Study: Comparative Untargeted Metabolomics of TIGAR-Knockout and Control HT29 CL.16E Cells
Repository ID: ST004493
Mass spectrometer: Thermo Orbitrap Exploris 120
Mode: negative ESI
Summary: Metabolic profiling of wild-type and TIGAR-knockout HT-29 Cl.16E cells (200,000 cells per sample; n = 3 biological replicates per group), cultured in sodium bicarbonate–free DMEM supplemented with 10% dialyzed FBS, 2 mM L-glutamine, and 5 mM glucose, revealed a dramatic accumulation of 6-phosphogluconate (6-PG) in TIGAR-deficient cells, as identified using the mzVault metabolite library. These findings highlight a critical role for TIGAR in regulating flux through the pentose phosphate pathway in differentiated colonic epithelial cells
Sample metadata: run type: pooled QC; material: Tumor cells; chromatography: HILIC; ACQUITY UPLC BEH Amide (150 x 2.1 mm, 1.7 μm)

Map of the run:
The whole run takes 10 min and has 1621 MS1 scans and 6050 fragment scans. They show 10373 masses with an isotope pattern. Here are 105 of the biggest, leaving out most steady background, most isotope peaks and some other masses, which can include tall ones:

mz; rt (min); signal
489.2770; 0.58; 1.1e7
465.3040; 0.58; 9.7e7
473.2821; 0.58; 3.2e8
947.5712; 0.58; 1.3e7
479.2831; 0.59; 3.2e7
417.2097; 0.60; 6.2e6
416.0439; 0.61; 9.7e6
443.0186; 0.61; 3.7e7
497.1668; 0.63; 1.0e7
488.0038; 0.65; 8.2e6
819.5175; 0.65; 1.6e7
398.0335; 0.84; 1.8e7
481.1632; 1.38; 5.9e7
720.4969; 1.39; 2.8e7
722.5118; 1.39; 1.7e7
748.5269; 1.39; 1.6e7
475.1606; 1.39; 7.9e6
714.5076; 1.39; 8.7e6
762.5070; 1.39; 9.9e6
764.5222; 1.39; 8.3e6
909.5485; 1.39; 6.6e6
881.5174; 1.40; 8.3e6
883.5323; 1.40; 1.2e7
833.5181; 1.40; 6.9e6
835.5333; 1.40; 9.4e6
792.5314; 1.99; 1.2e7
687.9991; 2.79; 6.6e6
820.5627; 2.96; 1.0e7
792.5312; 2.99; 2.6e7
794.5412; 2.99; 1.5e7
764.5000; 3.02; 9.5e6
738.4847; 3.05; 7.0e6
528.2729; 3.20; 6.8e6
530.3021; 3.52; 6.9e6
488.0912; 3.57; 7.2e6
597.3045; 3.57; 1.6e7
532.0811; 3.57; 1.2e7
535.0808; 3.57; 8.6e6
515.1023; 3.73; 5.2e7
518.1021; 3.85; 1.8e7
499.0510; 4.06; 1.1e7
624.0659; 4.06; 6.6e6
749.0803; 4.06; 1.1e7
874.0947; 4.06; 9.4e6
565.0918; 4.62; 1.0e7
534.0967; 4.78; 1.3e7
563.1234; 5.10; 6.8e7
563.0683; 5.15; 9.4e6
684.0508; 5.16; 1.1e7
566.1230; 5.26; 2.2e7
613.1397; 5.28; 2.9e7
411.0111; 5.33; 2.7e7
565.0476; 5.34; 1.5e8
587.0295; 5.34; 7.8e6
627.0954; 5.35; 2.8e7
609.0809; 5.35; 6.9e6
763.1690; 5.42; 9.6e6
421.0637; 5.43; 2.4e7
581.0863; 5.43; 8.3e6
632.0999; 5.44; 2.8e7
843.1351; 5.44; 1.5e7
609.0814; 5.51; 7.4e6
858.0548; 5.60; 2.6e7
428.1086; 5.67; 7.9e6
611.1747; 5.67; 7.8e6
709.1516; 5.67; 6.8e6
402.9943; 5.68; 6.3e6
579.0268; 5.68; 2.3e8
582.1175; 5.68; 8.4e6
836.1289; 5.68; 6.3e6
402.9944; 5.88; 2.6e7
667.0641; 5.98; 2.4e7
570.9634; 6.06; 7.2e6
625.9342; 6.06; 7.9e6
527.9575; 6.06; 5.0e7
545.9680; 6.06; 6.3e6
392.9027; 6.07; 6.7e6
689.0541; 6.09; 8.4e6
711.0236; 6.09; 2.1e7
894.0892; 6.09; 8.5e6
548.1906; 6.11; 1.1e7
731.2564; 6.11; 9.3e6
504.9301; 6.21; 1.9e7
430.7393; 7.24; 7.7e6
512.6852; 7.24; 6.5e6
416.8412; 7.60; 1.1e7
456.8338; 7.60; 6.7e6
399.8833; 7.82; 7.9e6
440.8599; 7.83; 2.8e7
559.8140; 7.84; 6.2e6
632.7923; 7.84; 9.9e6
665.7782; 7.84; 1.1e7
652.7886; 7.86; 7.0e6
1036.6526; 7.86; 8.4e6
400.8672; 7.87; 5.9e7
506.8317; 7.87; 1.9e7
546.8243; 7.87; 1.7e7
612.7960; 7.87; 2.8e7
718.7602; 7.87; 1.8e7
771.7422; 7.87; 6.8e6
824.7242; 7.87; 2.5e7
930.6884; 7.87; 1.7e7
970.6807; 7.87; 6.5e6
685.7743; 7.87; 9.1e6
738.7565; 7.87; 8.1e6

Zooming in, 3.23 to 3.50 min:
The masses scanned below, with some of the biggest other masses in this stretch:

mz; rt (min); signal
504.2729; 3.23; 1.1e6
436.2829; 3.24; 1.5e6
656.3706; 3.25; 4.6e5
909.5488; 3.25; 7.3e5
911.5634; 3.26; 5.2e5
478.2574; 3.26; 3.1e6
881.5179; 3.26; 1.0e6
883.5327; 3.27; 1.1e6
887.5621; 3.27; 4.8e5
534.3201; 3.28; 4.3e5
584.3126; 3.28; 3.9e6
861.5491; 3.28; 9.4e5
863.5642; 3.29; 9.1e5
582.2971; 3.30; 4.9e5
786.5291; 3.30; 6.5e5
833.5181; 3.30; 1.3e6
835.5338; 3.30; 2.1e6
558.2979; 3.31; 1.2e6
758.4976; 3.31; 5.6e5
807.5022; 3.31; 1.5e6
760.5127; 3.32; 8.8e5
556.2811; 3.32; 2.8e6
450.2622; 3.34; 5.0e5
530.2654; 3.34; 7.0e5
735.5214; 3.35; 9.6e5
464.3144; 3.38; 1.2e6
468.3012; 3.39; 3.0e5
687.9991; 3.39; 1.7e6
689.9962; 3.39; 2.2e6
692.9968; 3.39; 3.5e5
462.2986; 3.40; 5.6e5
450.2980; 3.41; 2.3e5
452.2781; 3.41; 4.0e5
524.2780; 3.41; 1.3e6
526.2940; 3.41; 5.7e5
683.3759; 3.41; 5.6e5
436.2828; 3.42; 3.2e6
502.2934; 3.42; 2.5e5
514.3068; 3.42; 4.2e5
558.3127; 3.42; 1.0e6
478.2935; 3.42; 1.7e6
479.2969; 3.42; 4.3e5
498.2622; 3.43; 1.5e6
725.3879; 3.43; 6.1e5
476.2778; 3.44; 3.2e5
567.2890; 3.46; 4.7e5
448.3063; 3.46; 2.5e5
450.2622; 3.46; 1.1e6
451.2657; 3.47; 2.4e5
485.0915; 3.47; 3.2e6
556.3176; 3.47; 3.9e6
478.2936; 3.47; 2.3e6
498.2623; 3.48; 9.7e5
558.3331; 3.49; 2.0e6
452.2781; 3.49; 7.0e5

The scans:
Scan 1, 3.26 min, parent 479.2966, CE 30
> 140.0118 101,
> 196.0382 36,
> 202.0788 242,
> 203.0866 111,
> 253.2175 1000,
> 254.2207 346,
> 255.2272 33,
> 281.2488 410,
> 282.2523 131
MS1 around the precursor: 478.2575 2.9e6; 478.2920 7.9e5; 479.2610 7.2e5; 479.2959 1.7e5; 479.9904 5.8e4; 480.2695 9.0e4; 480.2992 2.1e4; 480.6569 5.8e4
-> Likely the lipid LPE 18:1 (C23H46NO7P, [M-H]-). The selected precursor is its M+1 isotope peak. Estimated probability 0.90. The spectrum may be mixed.

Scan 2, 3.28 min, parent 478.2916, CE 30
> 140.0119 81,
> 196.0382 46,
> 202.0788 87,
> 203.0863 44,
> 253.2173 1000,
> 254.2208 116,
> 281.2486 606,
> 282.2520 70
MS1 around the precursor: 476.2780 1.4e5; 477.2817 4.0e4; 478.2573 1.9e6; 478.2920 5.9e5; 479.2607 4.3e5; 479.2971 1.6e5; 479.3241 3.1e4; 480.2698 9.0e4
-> Likely formula C23H46NO7P ([M-H]-, ion C23H45NO7P-). Estimated probability 0.97. Class: Glycerophospholipids. The spectrum may be mixed.
Peak formulas, by exact mass: 140.0119 C2H7NO4P-; 196.0382 C5H11NO5P-; 253.2173 C16H29O2-; 281.2486 C18H33O2-

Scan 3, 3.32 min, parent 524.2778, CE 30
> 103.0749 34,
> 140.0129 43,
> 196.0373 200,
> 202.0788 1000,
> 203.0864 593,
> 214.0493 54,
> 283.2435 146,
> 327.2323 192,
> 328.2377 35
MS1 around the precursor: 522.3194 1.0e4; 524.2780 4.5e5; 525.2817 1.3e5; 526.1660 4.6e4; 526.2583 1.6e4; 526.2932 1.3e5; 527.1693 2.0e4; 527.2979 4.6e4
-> Fragments are those of a lysophosphatidylethanolamine. Mass fits LPE 22:6, C27H44NO7P, as [M-H]-.
Peak formulas, by exact mass: 196.0373 C5H11NO5P-; 214.0493 C5H13NO6P-; 283.2435 C21H31-; 327.2323 C22H31O2-

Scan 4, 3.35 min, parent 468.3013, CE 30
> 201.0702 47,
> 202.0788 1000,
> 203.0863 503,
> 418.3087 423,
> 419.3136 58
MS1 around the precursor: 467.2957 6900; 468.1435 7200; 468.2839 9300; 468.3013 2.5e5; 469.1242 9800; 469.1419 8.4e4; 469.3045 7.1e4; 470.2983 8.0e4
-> Candidate ion formulas, none certain: C23H48ClNO4P- 0.17.

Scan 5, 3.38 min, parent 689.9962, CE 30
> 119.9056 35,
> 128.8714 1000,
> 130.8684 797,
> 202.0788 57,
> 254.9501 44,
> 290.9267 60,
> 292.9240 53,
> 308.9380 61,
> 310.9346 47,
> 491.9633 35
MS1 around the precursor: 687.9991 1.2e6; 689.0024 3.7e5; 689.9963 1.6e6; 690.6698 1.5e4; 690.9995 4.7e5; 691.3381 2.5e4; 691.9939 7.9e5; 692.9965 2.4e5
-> Reads as inorganic or metal-containing ion. Estimated probability 0.80.

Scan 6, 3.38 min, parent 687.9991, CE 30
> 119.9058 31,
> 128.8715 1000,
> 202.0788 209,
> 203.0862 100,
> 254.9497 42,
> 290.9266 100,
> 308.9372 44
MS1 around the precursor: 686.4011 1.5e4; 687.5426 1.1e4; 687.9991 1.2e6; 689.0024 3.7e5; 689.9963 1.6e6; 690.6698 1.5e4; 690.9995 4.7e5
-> Reads as inorganic or metal-containing ion. Estimated probability 0.80.

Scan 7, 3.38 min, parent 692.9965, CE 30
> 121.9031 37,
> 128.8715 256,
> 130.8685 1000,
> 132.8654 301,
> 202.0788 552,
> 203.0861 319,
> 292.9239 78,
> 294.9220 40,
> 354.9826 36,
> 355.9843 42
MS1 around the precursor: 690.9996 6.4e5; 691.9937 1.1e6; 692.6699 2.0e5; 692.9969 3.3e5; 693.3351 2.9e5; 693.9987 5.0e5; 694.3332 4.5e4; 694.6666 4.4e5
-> Reads as inorganic or metal-containing ion. Estimated probability 0.80. The spectrum may be mixed.

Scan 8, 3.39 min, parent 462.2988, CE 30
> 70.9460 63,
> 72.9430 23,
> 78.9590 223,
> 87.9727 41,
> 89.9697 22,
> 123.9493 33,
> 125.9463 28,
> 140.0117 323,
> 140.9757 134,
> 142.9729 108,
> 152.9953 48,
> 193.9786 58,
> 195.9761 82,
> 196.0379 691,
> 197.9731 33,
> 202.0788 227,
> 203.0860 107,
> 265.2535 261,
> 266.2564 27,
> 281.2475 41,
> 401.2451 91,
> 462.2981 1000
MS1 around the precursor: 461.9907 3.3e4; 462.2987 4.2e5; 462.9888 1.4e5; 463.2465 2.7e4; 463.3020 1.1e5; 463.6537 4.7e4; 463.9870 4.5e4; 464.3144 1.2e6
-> The ion is C23H45NO6P-. Estimated probability 0.99.
Peak formulas, by exact mass: 78.9590 O3P-; 140.0117 C2H7NO4P-; 152.9953 C3H6O5P-; 196.0379 C5H11NO5P-; 265.2535 C18H33O-; 281.2475 C18H33O2-; 401.2451 C21H38O5P- (loss of C2H7NO); 462.2981 C23H45NO6P- precursor

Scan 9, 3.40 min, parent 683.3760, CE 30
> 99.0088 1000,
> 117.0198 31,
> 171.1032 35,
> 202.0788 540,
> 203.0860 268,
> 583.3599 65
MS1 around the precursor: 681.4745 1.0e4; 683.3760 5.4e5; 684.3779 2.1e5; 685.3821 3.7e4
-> Candidate ion formulas, none certain: C34H55N2O12- 0.40.

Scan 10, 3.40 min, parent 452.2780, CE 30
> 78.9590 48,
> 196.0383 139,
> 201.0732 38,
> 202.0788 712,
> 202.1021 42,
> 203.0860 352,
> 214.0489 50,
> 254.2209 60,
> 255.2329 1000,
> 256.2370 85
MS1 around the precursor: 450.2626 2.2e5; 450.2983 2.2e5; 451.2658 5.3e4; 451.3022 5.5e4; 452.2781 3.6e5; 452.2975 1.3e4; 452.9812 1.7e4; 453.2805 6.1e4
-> Level 3: LPE 16:0 | C21H44NO7P | [M-H]-.
Peak formulas, by exact mass: 78.9590 O3P-; 196.0383 C5H11NO5P-; 214.0489 C5H13NO6P-; 255.2329 C16H31O2-

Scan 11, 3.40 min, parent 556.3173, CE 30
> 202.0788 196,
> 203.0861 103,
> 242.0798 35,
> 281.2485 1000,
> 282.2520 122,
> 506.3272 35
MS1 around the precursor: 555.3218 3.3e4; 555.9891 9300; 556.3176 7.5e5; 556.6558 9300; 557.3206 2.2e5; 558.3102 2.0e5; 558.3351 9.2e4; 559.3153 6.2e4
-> Lipid LPC 18:1 (C26H52NO7P, [M+Cl]-); chains and positions are not fixed. Estimated probability 0.91.
Peak formulas, by exact mass: 281.2485 C18H33O2-

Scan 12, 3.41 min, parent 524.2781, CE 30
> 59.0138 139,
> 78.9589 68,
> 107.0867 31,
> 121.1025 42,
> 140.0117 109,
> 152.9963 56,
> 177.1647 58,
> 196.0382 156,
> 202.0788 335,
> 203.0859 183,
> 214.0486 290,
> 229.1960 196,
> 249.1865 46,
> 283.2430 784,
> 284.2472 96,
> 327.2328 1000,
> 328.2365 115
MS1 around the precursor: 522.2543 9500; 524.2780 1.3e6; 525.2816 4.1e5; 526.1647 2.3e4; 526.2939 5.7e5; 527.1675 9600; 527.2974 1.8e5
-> [M-H]- of LPE 22:6, C27H44NO7P (rule-based lipid annotation). The chain is known only by its carbons and double bonds.
Peak formulas, by exact mass: 59.0138 C2H3O2-; 78.9589 O3P-; 121.1025 C9H13-; 140.0117 C2H7NO4P-; 152.9963 C3H6O5P-; 177.1647 C13H21-; 196.0382 C5H11NO5P-; 214.0486 C5H13NO6P-; 229.1960 C17H25-; 249.1865 C16H25O2-; 283.2430 C21H31-; 327.2328 C22H31O2-

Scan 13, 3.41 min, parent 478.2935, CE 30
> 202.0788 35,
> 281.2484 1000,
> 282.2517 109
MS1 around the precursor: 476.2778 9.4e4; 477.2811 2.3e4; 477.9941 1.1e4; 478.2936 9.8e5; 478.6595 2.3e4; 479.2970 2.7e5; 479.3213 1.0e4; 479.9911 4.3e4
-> [M-H]- of LPE 18:1, C23H46NO7P (rule-based lipid annotation).
Peak formulas, by exact mass: 281.2484 C18H33O2-

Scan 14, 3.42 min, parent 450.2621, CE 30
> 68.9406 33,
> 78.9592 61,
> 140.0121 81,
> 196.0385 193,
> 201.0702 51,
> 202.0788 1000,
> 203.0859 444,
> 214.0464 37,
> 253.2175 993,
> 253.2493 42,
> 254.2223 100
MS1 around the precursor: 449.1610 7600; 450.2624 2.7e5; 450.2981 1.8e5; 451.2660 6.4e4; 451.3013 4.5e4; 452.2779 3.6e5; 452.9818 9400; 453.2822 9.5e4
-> Fragments are those of a lysophosphatidylethanolamine. Mass fits LPE 16:1, C21H42NO7P, as [M-H]-.
Peak formulas, by exact mass: 78.9592 O3P-; 140.0121 C2H7NO4P-; 196.0385 C5H11NO5P-; 253.2175 C16H29O2-

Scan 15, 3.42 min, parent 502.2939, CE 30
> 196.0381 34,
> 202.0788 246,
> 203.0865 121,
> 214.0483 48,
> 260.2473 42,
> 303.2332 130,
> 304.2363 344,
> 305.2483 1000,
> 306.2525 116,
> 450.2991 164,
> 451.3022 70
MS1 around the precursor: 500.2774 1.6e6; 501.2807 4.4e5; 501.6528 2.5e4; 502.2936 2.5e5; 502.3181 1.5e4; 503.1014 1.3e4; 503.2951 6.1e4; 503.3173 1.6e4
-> Lipid: LPE 20:3 (C25H46NO7P, [M-H]-). Double-bond position and branching are not determined.
Peak formulas, by exact mass: 214.0483 C5H13NO6P-; 303.2332 C20H31O2-; 305.2483 C20H33O2-

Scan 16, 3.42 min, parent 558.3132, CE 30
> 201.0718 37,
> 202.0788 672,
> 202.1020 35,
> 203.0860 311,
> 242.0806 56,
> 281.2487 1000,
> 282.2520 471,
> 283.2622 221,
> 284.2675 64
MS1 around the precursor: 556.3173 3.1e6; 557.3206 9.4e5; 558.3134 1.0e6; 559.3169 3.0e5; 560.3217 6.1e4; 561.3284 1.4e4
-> Likely the lipid LPC 18:1 (C26H52NO7P, [M+Cl]-). The selected precursor is its M+2 isotope peak. Estimated probability 0.74.

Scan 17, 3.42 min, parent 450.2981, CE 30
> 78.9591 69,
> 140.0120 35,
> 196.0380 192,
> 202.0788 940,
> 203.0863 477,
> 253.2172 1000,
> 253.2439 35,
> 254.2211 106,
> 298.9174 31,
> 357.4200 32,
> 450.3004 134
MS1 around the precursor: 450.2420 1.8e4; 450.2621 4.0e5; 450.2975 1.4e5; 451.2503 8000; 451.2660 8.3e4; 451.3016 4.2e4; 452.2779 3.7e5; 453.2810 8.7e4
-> Candidate ion formulas, none certain: C22H45NO6P- 0.87. If right, neutral C22H46NO6P, [M-H]-. If C22H45NO6P-: peaks explained: 253.2172 C16H29O2-, 196.0380 C5H11NO5P-, 78.9591 O3P-. The spectrum may be mixed.

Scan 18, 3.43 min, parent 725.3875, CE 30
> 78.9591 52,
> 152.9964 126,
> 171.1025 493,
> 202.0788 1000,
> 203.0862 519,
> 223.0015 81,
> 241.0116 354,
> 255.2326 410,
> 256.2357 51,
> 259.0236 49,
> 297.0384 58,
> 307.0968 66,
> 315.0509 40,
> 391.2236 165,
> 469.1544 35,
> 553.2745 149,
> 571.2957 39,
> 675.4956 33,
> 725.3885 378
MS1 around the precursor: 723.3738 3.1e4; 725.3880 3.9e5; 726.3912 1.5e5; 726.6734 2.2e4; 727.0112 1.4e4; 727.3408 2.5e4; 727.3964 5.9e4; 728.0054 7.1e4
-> Likely the lipid PI 25:1;O (C34H63O14P, [M-H]-). Estimated probability 0.76.
Peak formulas, by exact mass: 78.9591 O3P-; 152.9964 C3H6O5P-; 171.1025 C9H15O3-; 223.0015 C6H8O7P-; 241.0116 C6H10O8P-; 255.2326 C16H31O2-; 297.0384 C9H14O9P-; 307.0968 C19H15O4-; 315.0509 C16H11O7-; 725.3885 C34H62O14P- precursor

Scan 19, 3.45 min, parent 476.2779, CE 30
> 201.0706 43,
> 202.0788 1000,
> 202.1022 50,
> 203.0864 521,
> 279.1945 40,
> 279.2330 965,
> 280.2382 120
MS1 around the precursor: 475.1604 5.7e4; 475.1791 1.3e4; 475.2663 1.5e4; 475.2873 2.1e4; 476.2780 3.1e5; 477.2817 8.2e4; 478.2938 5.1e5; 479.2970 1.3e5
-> A weak lead: LPE 18:2, C23H44NO7P, [M-H]-. Estimated probability 0.63.
Peak formulas, by exact mass: 279.2330 C18H31O2-

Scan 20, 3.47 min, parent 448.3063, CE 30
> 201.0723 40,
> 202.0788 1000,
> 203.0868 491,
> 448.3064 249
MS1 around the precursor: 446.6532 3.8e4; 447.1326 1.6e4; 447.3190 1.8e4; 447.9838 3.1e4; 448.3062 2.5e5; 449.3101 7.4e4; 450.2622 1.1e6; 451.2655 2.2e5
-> Candidate ion formulas, none certain: C26H42NO5- 0.79. If right, neutral C26H43NO5, [M-H]-.

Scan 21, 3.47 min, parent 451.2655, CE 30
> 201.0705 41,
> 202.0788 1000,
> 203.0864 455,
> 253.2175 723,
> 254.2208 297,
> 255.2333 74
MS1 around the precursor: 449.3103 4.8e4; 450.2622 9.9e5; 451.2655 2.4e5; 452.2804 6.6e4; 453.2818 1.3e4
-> A weak lead: LPE 16:1, C21H42NO7P, [M-H]-. The selected precursor is its M+1 isotope peak. Estimated probability 0.55.

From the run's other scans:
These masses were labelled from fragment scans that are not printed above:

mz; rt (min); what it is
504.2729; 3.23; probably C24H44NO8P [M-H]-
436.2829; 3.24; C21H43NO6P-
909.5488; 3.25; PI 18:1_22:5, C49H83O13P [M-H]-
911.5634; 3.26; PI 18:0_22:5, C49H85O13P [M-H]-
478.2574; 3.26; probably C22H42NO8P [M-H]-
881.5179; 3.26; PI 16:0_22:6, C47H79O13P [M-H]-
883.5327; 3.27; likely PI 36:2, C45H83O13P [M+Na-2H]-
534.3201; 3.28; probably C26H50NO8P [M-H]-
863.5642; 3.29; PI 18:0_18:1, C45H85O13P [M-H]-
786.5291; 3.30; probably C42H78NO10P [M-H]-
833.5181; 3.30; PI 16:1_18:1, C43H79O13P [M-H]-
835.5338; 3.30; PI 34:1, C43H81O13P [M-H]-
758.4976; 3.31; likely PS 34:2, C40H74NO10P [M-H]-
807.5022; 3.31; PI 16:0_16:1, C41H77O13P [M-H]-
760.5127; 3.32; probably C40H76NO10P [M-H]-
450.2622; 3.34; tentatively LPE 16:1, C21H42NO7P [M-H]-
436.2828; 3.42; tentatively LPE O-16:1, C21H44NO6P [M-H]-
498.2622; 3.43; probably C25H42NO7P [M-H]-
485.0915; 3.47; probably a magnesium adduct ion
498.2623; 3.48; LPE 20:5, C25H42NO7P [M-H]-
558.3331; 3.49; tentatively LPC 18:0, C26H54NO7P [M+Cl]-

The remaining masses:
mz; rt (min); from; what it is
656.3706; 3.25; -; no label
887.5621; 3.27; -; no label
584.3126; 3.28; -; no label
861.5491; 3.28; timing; probably [M-H]- of the molecule that gives 883.5327 (likely PI 36:2)
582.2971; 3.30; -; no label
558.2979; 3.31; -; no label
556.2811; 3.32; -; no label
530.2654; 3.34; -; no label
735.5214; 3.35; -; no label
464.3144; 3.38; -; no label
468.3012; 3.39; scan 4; no label
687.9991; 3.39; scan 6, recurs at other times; probably an inorganic or metal-containing ion (perhaps background, or a peak's tail)
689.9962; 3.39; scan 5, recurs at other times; probably an inorganic or metal-containing ion (perhaps background, or a peak's tail)
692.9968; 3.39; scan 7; probably an inorganic or metal-containing ion
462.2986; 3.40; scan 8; C23H45NO6P-
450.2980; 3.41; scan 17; no label
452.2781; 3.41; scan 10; LPE 16:0, C21H44NO7P [M-H]-
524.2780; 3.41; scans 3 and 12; LPE 22:6, C27H44NO7P [M-H]-
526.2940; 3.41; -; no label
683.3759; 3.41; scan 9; no label
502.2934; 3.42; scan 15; LPE 20:3, C25H46NO7P [M-H]-
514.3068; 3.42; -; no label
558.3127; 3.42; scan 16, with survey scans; probably an isotope peak of 556.3176
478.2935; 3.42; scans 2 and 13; LPE 18:1, C23H46NO7P [M-H]-
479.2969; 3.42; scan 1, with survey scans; probably an isotope peak of 478.2935
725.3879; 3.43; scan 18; likely PI 25:1;O, C34H63O14P [M-H]-
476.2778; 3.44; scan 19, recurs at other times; tentatively LPE 18:2, C23H44NO7P [M-H]- (perhaps background, or a peak's tail)
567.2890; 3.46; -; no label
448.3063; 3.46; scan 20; no label
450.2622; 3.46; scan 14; LPE 16:1, C21H42NO7P [M-H]-
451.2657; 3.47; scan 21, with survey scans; probably an isotope peak of 450.2622
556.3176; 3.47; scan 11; LPC 18:1, C26H52NO7P [M+Cl]-
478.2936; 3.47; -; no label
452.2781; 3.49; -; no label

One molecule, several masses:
- At 3.27 min, 2 masses probably come from one molecule, likely PI 36:2 (C45H83O13P): 883.5327 [M+Na-2H]- and 861.5491 [M-H]-.